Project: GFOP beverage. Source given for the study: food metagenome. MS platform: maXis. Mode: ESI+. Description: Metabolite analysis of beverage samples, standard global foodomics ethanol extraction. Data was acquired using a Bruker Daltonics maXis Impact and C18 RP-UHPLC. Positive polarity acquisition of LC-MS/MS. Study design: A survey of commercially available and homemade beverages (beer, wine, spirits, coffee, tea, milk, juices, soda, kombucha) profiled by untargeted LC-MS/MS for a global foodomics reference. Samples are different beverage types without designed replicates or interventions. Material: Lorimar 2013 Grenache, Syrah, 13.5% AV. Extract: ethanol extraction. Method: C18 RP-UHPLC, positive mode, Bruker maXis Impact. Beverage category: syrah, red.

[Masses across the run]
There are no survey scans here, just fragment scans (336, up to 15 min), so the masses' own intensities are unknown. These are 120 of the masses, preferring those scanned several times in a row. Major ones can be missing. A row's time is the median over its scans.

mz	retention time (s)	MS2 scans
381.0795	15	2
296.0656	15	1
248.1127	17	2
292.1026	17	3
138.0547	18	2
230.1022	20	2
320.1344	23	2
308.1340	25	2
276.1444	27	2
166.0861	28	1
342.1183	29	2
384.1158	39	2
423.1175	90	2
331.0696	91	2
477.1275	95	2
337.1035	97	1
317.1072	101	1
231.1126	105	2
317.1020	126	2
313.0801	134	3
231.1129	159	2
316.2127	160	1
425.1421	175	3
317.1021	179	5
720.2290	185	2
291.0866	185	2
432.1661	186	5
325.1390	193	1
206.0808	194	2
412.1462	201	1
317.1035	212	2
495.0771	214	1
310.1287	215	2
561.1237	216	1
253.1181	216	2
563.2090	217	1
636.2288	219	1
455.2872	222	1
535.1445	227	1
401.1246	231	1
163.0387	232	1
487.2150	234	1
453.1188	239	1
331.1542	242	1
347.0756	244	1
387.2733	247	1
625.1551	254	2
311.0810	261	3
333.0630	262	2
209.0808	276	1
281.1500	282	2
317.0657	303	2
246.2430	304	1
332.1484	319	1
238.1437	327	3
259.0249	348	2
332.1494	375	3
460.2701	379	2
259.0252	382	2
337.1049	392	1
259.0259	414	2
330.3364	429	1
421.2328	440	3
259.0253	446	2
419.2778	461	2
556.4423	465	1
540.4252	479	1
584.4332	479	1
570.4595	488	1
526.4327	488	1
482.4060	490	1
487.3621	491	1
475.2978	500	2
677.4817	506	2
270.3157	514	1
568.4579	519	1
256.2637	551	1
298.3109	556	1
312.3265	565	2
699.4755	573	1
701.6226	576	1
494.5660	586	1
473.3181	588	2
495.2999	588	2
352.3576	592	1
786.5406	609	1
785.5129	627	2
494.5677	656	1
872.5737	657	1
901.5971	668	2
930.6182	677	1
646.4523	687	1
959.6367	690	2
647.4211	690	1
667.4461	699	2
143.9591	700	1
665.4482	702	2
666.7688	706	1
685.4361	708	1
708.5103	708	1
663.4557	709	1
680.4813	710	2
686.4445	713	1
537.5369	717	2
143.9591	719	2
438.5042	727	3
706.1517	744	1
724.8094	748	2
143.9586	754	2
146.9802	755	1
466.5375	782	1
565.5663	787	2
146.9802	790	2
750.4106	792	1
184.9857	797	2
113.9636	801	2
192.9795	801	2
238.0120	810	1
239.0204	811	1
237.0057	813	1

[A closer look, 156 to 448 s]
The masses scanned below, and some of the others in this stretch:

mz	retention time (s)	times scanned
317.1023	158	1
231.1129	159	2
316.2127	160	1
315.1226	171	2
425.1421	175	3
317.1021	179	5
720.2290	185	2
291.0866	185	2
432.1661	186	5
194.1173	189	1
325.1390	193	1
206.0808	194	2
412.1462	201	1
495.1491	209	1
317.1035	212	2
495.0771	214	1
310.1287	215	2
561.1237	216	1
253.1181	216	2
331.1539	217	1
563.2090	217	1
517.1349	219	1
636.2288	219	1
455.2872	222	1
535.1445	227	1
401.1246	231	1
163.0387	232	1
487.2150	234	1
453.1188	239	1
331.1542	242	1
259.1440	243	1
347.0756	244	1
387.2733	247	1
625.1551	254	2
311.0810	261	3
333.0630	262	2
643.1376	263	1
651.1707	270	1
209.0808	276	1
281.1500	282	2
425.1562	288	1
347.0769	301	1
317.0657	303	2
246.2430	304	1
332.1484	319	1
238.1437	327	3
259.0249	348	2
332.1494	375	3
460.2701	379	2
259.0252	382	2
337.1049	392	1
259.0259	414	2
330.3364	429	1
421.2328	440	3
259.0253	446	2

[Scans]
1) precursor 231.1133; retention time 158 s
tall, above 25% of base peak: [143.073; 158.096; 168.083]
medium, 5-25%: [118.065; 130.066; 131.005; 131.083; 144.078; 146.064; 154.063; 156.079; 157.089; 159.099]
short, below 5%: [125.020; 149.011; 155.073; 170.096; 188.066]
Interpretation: Putatively Tetrahydroharman-3-carboxylic acid (C13H14N2O2, [M+H]+): CC1NC(C(=O)O)Cc2c1[nH]c1ccccc21.
Peak assignments:
  m/z 118.065 C8H8N+ (C5H7NO2 lost)
  m/z 130.066 C9H8N+ indolylmethyl (quinolinium)
  m/z 143.073 C10H9N+•
  m/z 156.079 C11H10N+ (C2H5NO2 lost)
  m/z 157.089 C11H11N+•
  m/z 158.096 C11H12N+ (C2H3NO2 lost)
  m/z 170.096 C12H12N+ (CH3NO2 lost)

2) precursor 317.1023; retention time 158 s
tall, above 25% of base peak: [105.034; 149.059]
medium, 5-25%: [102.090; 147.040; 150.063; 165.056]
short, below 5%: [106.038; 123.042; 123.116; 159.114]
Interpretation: Ion formula C17H17O6+; adduct and structure open.
Peak assignments:
  m/z 105.034 C7H5O+
  m/z 149.059 C9H9O2+ (C8H8O4 lost)
  m/z 165.056 C9H9O3+ (C8H8O3 lost)

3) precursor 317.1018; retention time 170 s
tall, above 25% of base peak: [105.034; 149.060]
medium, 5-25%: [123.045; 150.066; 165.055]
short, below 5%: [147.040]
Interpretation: Ion formula C17H17O6+; adduct and structure open.
Peak assignments:
  m/z 105.034 C7H5O+
  m/z 123.045 C7H7O2+ (C10H10O4 lost)
  m/z 149.060 C9H9O2+ (C8H8O4 lost)
  m/z 165.055 C9H9O3+ (C8H8O3 lost)

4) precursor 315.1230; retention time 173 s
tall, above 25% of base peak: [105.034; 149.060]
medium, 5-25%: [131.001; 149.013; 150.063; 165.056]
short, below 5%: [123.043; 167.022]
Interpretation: [M+H]+ of C18H18O5: Diethylene glycol dibenzoate, O=C(OCCOCCOC(=O)c1ccccc1)c1ccccc1, or an isomer much like it.
Possible structures for C18H18O5 [M+H]+ (probability):
  Diethylene glycol dibenzoate, O=C(OCCOCCOC(=O)c1ccccc1)c1ccccc1 0.41
  something else 0.59
Peak assignments:
  m/z 105.034 C7H5O+
  m/z 149.060 C9H9O2+ (C9H10O3 lost)

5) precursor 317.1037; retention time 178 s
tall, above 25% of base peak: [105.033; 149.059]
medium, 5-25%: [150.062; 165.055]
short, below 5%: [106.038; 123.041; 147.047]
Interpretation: Ion formula C17H17O6+; adduct and structure open.
Peak assignments:
  m/z 105.033 C7H5O+
  m/z 149.059 C9H9O2+ (C8H8O4 lost)
  m/z 165.055 C9H9O3+ (C8H8O3 lost)

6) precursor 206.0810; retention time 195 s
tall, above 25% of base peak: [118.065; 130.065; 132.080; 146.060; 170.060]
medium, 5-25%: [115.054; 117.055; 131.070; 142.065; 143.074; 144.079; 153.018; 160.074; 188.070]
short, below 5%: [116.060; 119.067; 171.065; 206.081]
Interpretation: [M+H]+, C11H11NO3, C(=O)(O)C(O)Cc1c[nH]c2ccccc12, Indolelactic acid [level 2].
Peak assignments:
  m/z 115.054 C9H7+ (C2H5NO3 lost)
  m/z 117.055 C5H9O3+ (C6H3N lost)
  m/z 118.065 C8H8N+ (piece *c1c[nH]c2ccccc12)
  m/z 130.065 C9H8N+ indolylmethyl (quinolinium)
  m/z 132.080 C9H10N+ (piece *Cc1c[nH]c2ccccc12)
  m/z 142.065 C10H8N+ (CH2O2 + H2O lost)
  m/z 143.074 C10H9N+•
  m/z 146.060 C9H8NO+ (C2H4O2 lost)
  m/z 170.060 C11H8NO+ (2 H2O lost)
  m/z 188.070 C11H10NO2+ (H2O lost)
  m/z 206.081 C11H12NO3+ (precursor)

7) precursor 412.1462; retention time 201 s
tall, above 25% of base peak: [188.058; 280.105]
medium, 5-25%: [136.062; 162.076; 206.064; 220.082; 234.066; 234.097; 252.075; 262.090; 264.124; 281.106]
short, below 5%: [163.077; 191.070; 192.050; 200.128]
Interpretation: Ion C16H22N5O8+, likely [M+H]+ of C16H21N5O8; structure open. Likely class: Purine nucleosides.
Possible structures for C16H21N5O8 [M+H]+ (probability):
  CCOC(=O)CC(Nc1ncnc2c1ncn2C1OC(CO)C(O)C1O)C(=O)O (in silico) 0.17
  CCOC(=O)C(CC(=O)O)Nc1ncnc2c1ncn2C1OC(CO)C(O)C1O (in silico) 0.05
  something else 0.78
Peak assignments:
  m/z 136.062 C5H6N5+
  m/z 188.058 C10H8N2O2+•
  m/z 191.070 C11H11O3+
  m/z 200.128 C10H18NO3+
  m/z 252.075 C14H10N3O2+

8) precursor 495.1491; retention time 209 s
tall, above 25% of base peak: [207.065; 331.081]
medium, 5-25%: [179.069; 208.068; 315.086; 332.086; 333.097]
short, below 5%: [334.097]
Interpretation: Ion C23H27O12+, likely [M+H]+ of C23H26O12; structure open.
Possible structures for C23H26O12 [M+H]+ (probability):
  Peruvianoside II, COc1cc(C2CC(=O)c3c(cc(O)cc3OC3OC(CO)C(O)C(O)C3O)O2)cc(OC)c1O 0.07
  COc1cc(C2CC(=O)c3c(O)cc(OC4OC(CO)C(O)C(O)C4O)cc3O2)cc(OC)c1O 0.05
  something else 0.88
Peak assignments:
  m/z 179.069 C10H11O3+
  m/z 207.065 C11H11O4+
  m/z 315.086 C17H15O6+ (C6H12O6 lost)
  m/z 331.081 C17H15O7+ (C6H12O5 lost)
  m/z 333.097 C17H17O7+ (C6H10O5 lost)

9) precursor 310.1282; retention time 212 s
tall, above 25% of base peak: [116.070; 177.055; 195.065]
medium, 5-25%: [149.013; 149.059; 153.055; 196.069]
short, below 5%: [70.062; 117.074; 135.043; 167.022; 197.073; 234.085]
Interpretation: Ion C15H20NO6+, likely [M+H]+ of C15H19NO6; structure open. Likely class: Carboxylic acids and derivatives.
Peak assignments:
  m/z 116.070 C5H10NO2+ (C10H10O4 lost)
  m/z 135.043 C8H7O2+ (C7H13NO4 lost)
  m/z 149.059 C9H9O2+ (C6H11NO4 lost)
  m/z 153.055 C8H9O3+ (C7H11NO3 lost)
  m/z 177.055 C10H9O3+ (C5H11NO3 lost)
  m/z 195.065 C10H11O4+ (C5H9NO2 lost)

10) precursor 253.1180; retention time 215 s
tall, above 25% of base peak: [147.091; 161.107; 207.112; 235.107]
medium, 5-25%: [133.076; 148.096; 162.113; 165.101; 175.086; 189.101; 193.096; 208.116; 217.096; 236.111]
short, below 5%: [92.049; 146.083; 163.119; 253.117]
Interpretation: Ion C12H17N2O4+, likely [M+H]+ of C12H16N2O4; structure open. Likely class: Diazines.
Possible structures for C12H16N2O4 [M+H]+ (probability):
  3-ethyl-2,5-pyrazinedipropanoic acid, CCc1nc(CCC(=O)O)cnc1CCC(=O)O 0.43
  Cc1nc(CCC(=O)O)c(C)nc1CCC(=O)O 0.11
  O=C(O)CCCc1cnc(CCCC(=O)O)cn1 (in silico) 0.03
  something else 0.43
Peak assignments:
  m/z 92.049 C6H6N+ (C6H11NO4 lost)
  m/z 133.076 C8H9N2+ (C4H8O4 lost)
  m/z 147.091 C9H11N2+ (C3H6O4 lost)
  m/z 161.107 C10H13N2+ (C2H4O4 lost)
  m/z 165.101 C9H13N2O+ (C3H4O3 lost)
  m/z 175.086 C10H11N2O+ (C2H6O3 lost)
  m/z 189.101 C11H13N2O+ (CH2O2 + H2O lost)
  m/z 193.096 C10H13N2O2+ (C2H4O2 lost)
  m/z 207.112 C11H15N2O2+ (CH2O2 lost)
  m/z 217.096 C12H13N2O2+ (2 H2O lost)
  m/z 235.107 C12H15N2O3+ (H2O lost)
  m/z 253.117 C12H17N2O4+ (precursor)

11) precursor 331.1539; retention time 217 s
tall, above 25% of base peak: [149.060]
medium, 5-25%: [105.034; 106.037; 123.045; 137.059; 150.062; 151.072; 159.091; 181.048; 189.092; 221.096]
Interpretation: Ion formula probably C19H23O5+. This spectrum alone may not be enough to confirm it.
Peak assignments:
  m/z 105.034 C7H5O+
  m/z 137.059 C8H9O2+ (C11H14O3 lost)
  m/z 149.060 C9H9O2+ (C10H14O3 lost)
  m/z 221.096 C16H13O+

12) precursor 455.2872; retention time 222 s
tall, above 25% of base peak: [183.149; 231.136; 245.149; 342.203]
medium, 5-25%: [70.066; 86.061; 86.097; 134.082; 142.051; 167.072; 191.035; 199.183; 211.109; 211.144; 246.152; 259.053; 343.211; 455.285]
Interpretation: Ion C22H39N4O6+, likely [M+H]+ of C22H38N4O6; structure open.
Peak assignments:
  m/z 70.066 C4H8N+
  m/z 86.061 C4H8NO+
  m/z 86.097 C5H12N+
  m/z 134.082 C5H12NO3+
  m/z 183.149 C10H19N2O+
  m/z 211.109 C10H15N2O3+
  m/z 211.144 C11H19N2O2+
  m/z 231.136 C13H17N3O+•
  m/z 245.149 C11H21N2O4+
  m/z 342.203 C16H28N3O5+ (C6H11NO lost)
  m/z 455.285 C22H39N4O6+ (precursor)

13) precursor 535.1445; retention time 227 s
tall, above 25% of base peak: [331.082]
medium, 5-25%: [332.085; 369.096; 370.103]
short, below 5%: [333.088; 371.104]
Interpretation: Ion formula probably C25H27O13+.
Peak assignments:
  m/z 331.082 C17H15O7+
  m/z 369.096 C20H17O7+ (C5H10O6 lost)
  m/z 370.103 C20H18O7+•

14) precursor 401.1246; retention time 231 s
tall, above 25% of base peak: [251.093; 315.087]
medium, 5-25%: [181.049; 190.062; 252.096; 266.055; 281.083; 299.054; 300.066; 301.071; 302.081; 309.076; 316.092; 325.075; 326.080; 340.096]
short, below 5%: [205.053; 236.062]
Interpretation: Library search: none. Candidate ion formulas, none certain: C22H17N4O4+ 0.10.

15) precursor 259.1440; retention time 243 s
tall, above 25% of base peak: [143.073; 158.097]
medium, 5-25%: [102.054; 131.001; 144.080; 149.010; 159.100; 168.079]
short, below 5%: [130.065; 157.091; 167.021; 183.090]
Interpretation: Ion C15H19N2O2+, likely [M+H]+ of C15H18N2O2; structure open.
Possible structures for C15H18N2O2 [M+H]+ (probability):
  CCOC(=O)C1Cc2c([nH]c3ccccc23)C(C)N1 0.41
  CCOC(=O)C1NCc2[nH]c3ccccc3c2C1C 0.10
  CCOC(=O)C1Cc2c[nH]c3cccc(c23)C(C)N1 (in silico) 0.03
  something else 0.46
Peak assignments:
  m/z 102.054 C4H8NO2+ (C11H11N lost)
  m/z 130.065 C9H8N+ (C6H11NO2 lost)
  m/z 143.073 C10H9N+•
  m/z 144.080 C10H10N+ (C5H9NO2 lost)
  m/z 158.097 C11H12N+ (C4H7NO2 lost)
  m/z 183.090 C12H11N2+ (C3H8O2 lost)

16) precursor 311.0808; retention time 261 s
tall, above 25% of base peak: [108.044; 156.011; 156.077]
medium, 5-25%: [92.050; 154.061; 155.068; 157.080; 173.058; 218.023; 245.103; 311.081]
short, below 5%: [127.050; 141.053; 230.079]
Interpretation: Likely Sulfadimethoxine, COc1cc(NS(=O)(=O)c2ccc(N)cc2)nc(OC)n1 (C12H14N4O4S, [M+H]+). Likely class: Benzene and substituted derivatives.
Possible structures for C12H14N4O4S [M+H]+ (probability):
  Sulfadimethoxine, COc1cc(NS(=O)(=O)c2ccc(N)cc2)nc(OC)n1 0.79
  sulphamoprine, COc1cc(OC)nc(NS(=O)(=O)c2ccc(N)cc2)n1 0.09
  Sulfadoxine, COc1ncnc(NS(=O)(=O)c2ccc(N)cc2)c1OC 0.05
  something else 0.07
Peak assignments:
  m/z 92.050 C6H6N+ (piece *c1ccc(N)cc1)
  m/z 108.044 C6H6NO+
  m/z 154.061 C6H8N3O2+ (piece *Nc1cc(OC)nc(OC)n1)
  m/z 156.011 C6H6NO2S+ (piece *S(=O)(=O)c1ccc(N)cc1)
  m/z 156.077 C6H10N3O2+ (piece *Nc1cc(OC)nc(OC)n1)
  m/z 218.023 C6H8N3O4S+ (piece *S(=O)(=O)Nc1cc(OC)nc(OC)n1)
  m/z 245.103 C12H13N4O2+ (H2O2S lost)
  m/z 311.081 C12H15N4O4S+ (precursor)

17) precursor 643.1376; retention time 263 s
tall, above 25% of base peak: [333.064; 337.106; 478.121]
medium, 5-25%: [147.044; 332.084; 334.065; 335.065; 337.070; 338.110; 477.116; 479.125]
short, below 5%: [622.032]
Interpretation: Elutes with scan 16, and together they fit one molecule, C12H14N4O4S, as [M+H]+ there and [2M+Na]+ here. The ion is then C24H28N8NaO8S2+.

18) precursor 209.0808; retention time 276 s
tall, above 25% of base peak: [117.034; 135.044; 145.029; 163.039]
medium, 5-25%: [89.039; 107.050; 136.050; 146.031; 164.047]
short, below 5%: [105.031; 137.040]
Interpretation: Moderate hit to Ethyl caffeate, O=C(C=Cc1ccc(O)c(O)c1)OCC; C11H12O4 as [M+H]+. The formula is firmer than the structure. (Phenylpropanoids and polyketides / Cinnamic acids and derivatives).
Peak assignments:
  m/z 89.039 C7H5+ (C4H8O4 lost)
  m/z 107.050 C7H7O+ (C4H6O3 lost)
  m/z 117.034 C8H5O+ (C3H8O3 lost)
  m/z 135.044 C8H7O2+ (C3H6O2 lost)
  m/z 145.029 C9H5O2+
  m/z 163.039 C9H7O3+ (C2H6O lost)

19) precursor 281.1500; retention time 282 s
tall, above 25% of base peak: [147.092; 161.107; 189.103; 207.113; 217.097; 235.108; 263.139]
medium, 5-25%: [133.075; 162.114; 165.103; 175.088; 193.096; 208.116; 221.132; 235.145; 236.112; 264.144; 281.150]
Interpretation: Ion C14H21N2O4+, likely [M+H]+ of C14H20N2O4; structure open.
Peak assignments:
  m/z 147.092 C9H11N2+ (C5H10O4 lost)
  m/z 161.107 C10H13N2+ (C4H8O4 lost)
  m/z 165.103 C9H13N2O+ (C5H8O3 lost)
  m/z 189.103 C11H13N2O+ (C3H8O3 lost)
  m/z 193.096 C10H13N2O2+ (C4H8O2 lost)
  m/z 207.113 C11H15N2O2+ (C3H6O2 lost)
  m/z 217.097 C12H13N2O2+
  m/z 235.108 C12H15N2O3+ (C2H6O lost)
  m/z 235.145 C13H19N2O2+ (CH2O2 lost)
  m/z 263.139 C14H19N2O3+ (H2O lost)
  m/z 281.150 C14H21N2O4+ (precursor)

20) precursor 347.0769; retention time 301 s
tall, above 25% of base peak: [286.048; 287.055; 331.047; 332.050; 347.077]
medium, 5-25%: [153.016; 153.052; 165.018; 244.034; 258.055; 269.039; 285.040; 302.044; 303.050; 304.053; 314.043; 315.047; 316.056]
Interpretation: [M+H]+ of C17H14O8: Syringetin, COc1cc(-c2oc3cc(O)cc(O)c3c(=O)c2O)cc(OC)c1O, or an isomer much like it. Likely class: Flavonoids.
Possible structures for C17H14O8 [M+H]+ (probability):
  Syringetin, COc1cc(-c2oc3cc(O)cc(O)c3c(=O)c2O)cc(OC)c1O 0.14
  something else 0.86
Peak assignments:
  m/z 165.018 C8H5O4+ (C9H10O4 lost)
  m/z 285.040 C15H9O6+ (C2H6O2 lost)
  m/z 286.048 C15H10O6+•
  m/z 287.055 C15H11O6+ (C2H4O2 lost)
  m/z 303.050 C15H11O7+ (C2H4O lost)
  m/z 314.043 C16H10O7+•
  m/z 315.047 C16H11O7+ (CH4O lost)
  m/z 316.056 C16H12O7+•
  m/z 332.050 C16H12O8+•
  m/z 347.077 C17H15O8+ (precursor)

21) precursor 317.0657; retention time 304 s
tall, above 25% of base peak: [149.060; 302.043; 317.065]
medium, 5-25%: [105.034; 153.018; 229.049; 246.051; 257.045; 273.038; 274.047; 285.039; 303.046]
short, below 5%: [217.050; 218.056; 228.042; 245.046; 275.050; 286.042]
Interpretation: C16H12O7, [M+H]+: Isorhamnetin or an isomer (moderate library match). COc1cc(-c2oc3cc(O)cc(O)c3c(=O)c2O)ccc1O Alternative with the same formula: Tamarixetin (COc1ccc(-c2oc3cc(O)cc(O)c3c(=O)c2O)cc1O). Class: Phenylpropanoids and polyketides > Flavonoids.
Peak assignments:
  m/z 153.018 C7H5O4+ (C9H8O3 lost)
  m/z 217.050 C12H9O4+ (C4H4O3 lost)
  m/z 229.049 C13H9O4+ (C3H4O3 lost)
  m/z 246.051 C13H10O5+•
  m/z 257.045 C14H9O5+ (C2H4O2 lost)
  m/z 273.038 C14H9O6+ (C2H4O lost)
  m/z 274.047 C14H10O6+•
  m/z 285.039 C15H9O6+ (CH4O lost)
  m/z 302.043 C15H10O7+•
  m/z 317.065 C16H13O7+ (precursor)

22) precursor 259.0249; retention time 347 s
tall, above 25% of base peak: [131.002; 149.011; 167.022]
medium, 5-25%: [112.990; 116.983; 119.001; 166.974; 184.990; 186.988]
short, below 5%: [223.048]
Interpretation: Likely metal adduct ion.

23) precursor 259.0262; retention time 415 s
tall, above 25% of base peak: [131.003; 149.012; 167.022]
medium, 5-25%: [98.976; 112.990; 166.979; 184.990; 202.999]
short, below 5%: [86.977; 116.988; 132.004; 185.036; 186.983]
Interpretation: Likely metal adduct ion.

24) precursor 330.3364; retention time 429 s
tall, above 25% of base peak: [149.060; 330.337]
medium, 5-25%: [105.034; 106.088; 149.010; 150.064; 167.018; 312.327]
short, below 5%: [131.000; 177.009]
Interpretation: Ion formula probably C20H44NO2+.

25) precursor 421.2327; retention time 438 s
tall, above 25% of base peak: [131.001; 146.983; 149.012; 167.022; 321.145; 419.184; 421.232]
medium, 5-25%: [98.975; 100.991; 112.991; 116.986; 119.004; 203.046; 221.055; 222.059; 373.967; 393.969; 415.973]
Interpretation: Likely Tri(butoxyethyl)phosphate, CCCCOCCOP(=O)(OCCOCCCC)OCCOCCCC (C18H39O7P, [M+Na]+).
Possible structures for C18H39O7P [M+Na]+ (probability):
  Tri(butoxyethyl)phosphate, CCCCOCCOP(=O)(OCCOCCCC)OCCOCCCC 0.89
  something else 0.11
Peak assignments:
  m/z 146.983 C2H5NaO4P+
  m/z 221.055 C6H15NaO5P+
  m/z 321.145 C12H27NaO6P+ (C6H12O lost)
  m/z 421.232 C18H39NaO7P+ (precursor)

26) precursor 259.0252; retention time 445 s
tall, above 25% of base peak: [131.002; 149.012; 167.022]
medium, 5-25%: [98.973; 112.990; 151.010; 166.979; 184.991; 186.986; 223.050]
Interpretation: Likely metal adduct ion.

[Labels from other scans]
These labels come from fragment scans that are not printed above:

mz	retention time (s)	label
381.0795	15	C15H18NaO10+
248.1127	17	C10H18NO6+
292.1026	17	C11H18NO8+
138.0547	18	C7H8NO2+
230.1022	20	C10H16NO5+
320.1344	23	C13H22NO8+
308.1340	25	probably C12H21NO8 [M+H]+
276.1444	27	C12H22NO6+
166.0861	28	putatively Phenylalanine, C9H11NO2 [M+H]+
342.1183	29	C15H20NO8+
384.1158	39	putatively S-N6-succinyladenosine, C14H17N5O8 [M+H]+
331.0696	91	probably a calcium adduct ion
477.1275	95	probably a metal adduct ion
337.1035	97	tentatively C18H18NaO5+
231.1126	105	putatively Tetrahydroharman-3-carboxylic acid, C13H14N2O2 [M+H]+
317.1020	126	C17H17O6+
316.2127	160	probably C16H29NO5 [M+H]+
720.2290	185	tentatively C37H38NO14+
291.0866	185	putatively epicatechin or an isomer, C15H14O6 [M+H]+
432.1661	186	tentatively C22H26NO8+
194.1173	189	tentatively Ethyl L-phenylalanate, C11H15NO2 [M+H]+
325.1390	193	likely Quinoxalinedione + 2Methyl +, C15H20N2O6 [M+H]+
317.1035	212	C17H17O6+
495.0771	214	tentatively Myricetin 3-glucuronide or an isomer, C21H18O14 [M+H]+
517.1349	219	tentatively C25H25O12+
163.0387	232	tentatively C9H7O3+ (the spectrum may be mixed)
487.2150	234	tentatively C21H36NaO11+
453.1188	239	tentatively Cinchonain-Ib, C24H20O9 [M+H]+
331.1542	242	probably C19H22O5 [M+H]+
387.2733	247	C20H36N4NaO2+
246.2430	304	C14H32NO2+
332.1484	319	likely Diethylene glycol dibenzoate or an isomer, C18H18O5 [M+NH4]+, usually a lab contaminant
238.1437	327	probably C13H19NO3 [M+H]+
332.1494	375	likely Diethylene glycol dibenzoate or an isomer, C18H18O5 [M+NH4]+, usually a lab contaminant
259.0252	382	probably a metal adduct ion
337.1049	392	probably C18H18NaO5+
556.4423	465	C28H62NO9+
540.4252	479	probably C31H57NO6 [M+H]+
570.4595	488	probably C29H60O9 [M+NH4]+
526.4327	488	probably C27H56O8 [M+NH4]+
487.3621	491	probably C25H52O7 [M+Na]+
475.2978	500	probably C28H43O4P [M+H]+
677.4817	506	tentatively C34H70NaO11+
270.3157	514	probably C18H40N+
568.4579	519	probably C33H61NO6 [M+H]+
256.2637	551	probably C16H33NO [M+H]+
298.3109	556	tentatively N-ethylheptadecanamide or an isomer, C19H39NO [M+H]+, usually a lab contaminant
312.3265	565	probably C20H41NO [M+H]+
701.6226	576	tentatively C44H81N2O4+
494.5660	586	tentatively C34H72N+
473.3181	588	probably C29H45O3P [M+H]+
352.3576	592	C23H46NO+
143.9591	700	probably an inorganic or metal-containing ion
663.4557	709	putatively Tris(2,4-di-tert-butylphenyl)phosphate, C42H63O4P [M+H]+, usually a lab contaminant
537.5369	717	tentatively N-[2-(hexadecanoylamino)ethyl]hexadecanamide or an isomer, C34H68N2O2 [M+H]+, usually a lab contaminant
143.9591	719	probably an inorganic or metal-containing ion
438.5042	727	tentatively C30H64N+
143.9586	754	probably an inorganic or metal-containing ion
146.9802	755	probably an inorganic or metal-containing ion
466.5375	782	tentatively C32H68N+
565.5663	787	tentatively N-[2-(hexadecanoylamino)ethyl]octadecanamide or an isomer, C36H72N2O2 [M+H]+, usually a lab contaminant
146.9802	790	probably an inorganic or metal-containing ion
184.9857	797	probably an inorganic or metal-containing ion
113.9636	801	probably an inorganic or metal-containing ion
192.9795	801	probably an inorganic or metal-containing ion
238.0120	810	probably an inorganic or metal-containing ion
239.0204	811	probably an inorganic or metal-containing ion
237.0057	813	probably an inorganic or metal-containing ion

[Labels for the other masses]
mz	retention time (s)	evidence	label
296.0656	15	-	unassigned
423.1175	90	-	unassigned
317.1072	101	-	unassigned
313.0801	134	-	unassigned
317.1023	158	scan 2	C17H17O6+
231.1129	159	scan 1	putatively Tetrahydroharman-3-carboxylic acid, C13H14N2O2 [M+H]+
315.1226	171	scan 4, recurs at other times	Diethylene glycol dibenzoate or an isomer, C18H18O5 [M+H]+, usually a lab contaminant (perhaps background, or a peak's tail)
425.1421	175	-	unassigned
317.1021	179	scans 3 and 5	C17H17O6+
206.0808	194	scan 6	putatively Indolelactic acid, C11H11NO3 [M+H]+
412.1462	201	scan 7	probably C16H21N5O8 [M+H]+
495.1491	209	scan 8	probably C23H26O12 [M+H]+
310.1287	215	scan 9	probably C15H19NO6 [M+H]+
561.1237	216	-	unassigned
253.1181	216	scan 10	probably C12H16N2O4 [M+H]+
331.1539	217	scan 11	tentatively C19H23O5+
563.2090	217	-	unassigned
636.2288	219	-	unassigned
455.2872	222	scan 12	probably C22H38N4O6 [M+H]+
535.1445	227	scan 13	tentatively C25H27O13+
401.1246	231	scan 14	unassigned
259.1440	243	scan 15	probably C15H18N2O2 [M+H]+
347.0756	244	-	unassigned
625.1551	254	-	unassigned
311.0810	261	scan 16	likely Sulfadimethoxine, C12H14N4O4S [M+H]+, often an added standard
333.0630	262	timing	probably [M+Na]+ of the molecule that gives 311.0810 (likely Sulfadimethoxine), often an added standard
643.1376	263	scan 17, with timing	probably [2M+Na]+ of the molecule that gives 311.0810 (likely Sulfadimethoxine), often an added standard
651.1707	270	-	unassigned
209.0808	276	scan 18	tentatively Ethyl caffeate or an isomer, C11H12O4 [M+H]+
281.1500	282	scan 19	probably C14H20N2O4 [M+H]+
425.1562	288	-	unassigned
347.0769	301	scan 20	Syringetin or an isomer, C17H14O8 [M+H]+
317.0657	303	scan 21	tentatively Isorhamnetin or an isomer, C16H12O7 [M+H]+
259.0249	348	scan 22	probably a metal adduct ion
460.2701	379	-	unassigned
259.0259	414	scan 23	probably a metal adduct ion
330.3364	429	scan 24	tentatively C20H44NO2+
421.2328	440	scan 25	likely Tri(butoxyethyl)phosphate, C18H39O7P [M+Na]+, usually a lab contaminant
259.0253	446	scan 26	probably a metal adduct ion
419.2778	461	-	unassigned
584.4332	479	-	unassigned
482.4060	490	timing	probably [M+NH4]+ of the molecule that gives 487.3621 (C25H52O7)
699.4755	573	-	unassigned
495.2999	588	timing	probably [M+Na]+ of the molecule that gives 473.3181 (C29H45O3P)
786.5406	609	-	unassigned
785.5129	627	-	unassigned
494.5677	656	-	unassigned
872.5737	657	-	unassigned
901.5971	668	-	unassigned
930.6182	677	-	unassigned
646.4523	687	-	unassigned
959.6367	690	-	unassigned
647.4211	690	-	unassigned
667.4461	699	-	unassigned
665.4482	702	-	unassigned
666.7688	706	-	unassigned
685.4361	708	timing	probably [M+Na]+ of the molecule that gives 663.4557 (putatively Tris(2,4-di-tert-butylphenyl)phosphate), usually a lab contaminant
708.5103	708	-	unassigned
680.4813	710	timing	probably [M+NH4]+ of the molecule that gives 663.4557 (putatively Tris(2,4-di-tert-butylphenyl)phosphate), usually a lab contaminant
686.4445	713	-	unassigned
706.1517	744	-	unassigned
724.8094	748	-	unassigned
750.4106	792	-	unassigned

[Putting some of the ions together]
- At 261 s, 3 masses probably come from one molecule, likely Sulfadimethoxine (C12H14N4O4S), often an added standard: 311.0810 [M+H]+, 333.0630 [M+Na]+ and 643.1376 [2M+Na]+.
- At 491 s, 2 masses probably come from one molecule, C25H52O7: 487.3621 [M+Na]+ and 482.4060 [M+NH4]+.
- At 588 s, 2 masses probably come from one molecule, C29H45O3P: 473.3181 [M+H]+ and 495.2999 [M+Na]+.
- At 709 s, 3 masses probably come from one molecule, putatively Tris(2,4-di-tert-butylphenyl)phosphate (C42H63O4P), usually a lab contaminant: 663.4557 [M+H]+, 685.4361 [M+Na]+ and 680.4813 [M+NH4]+.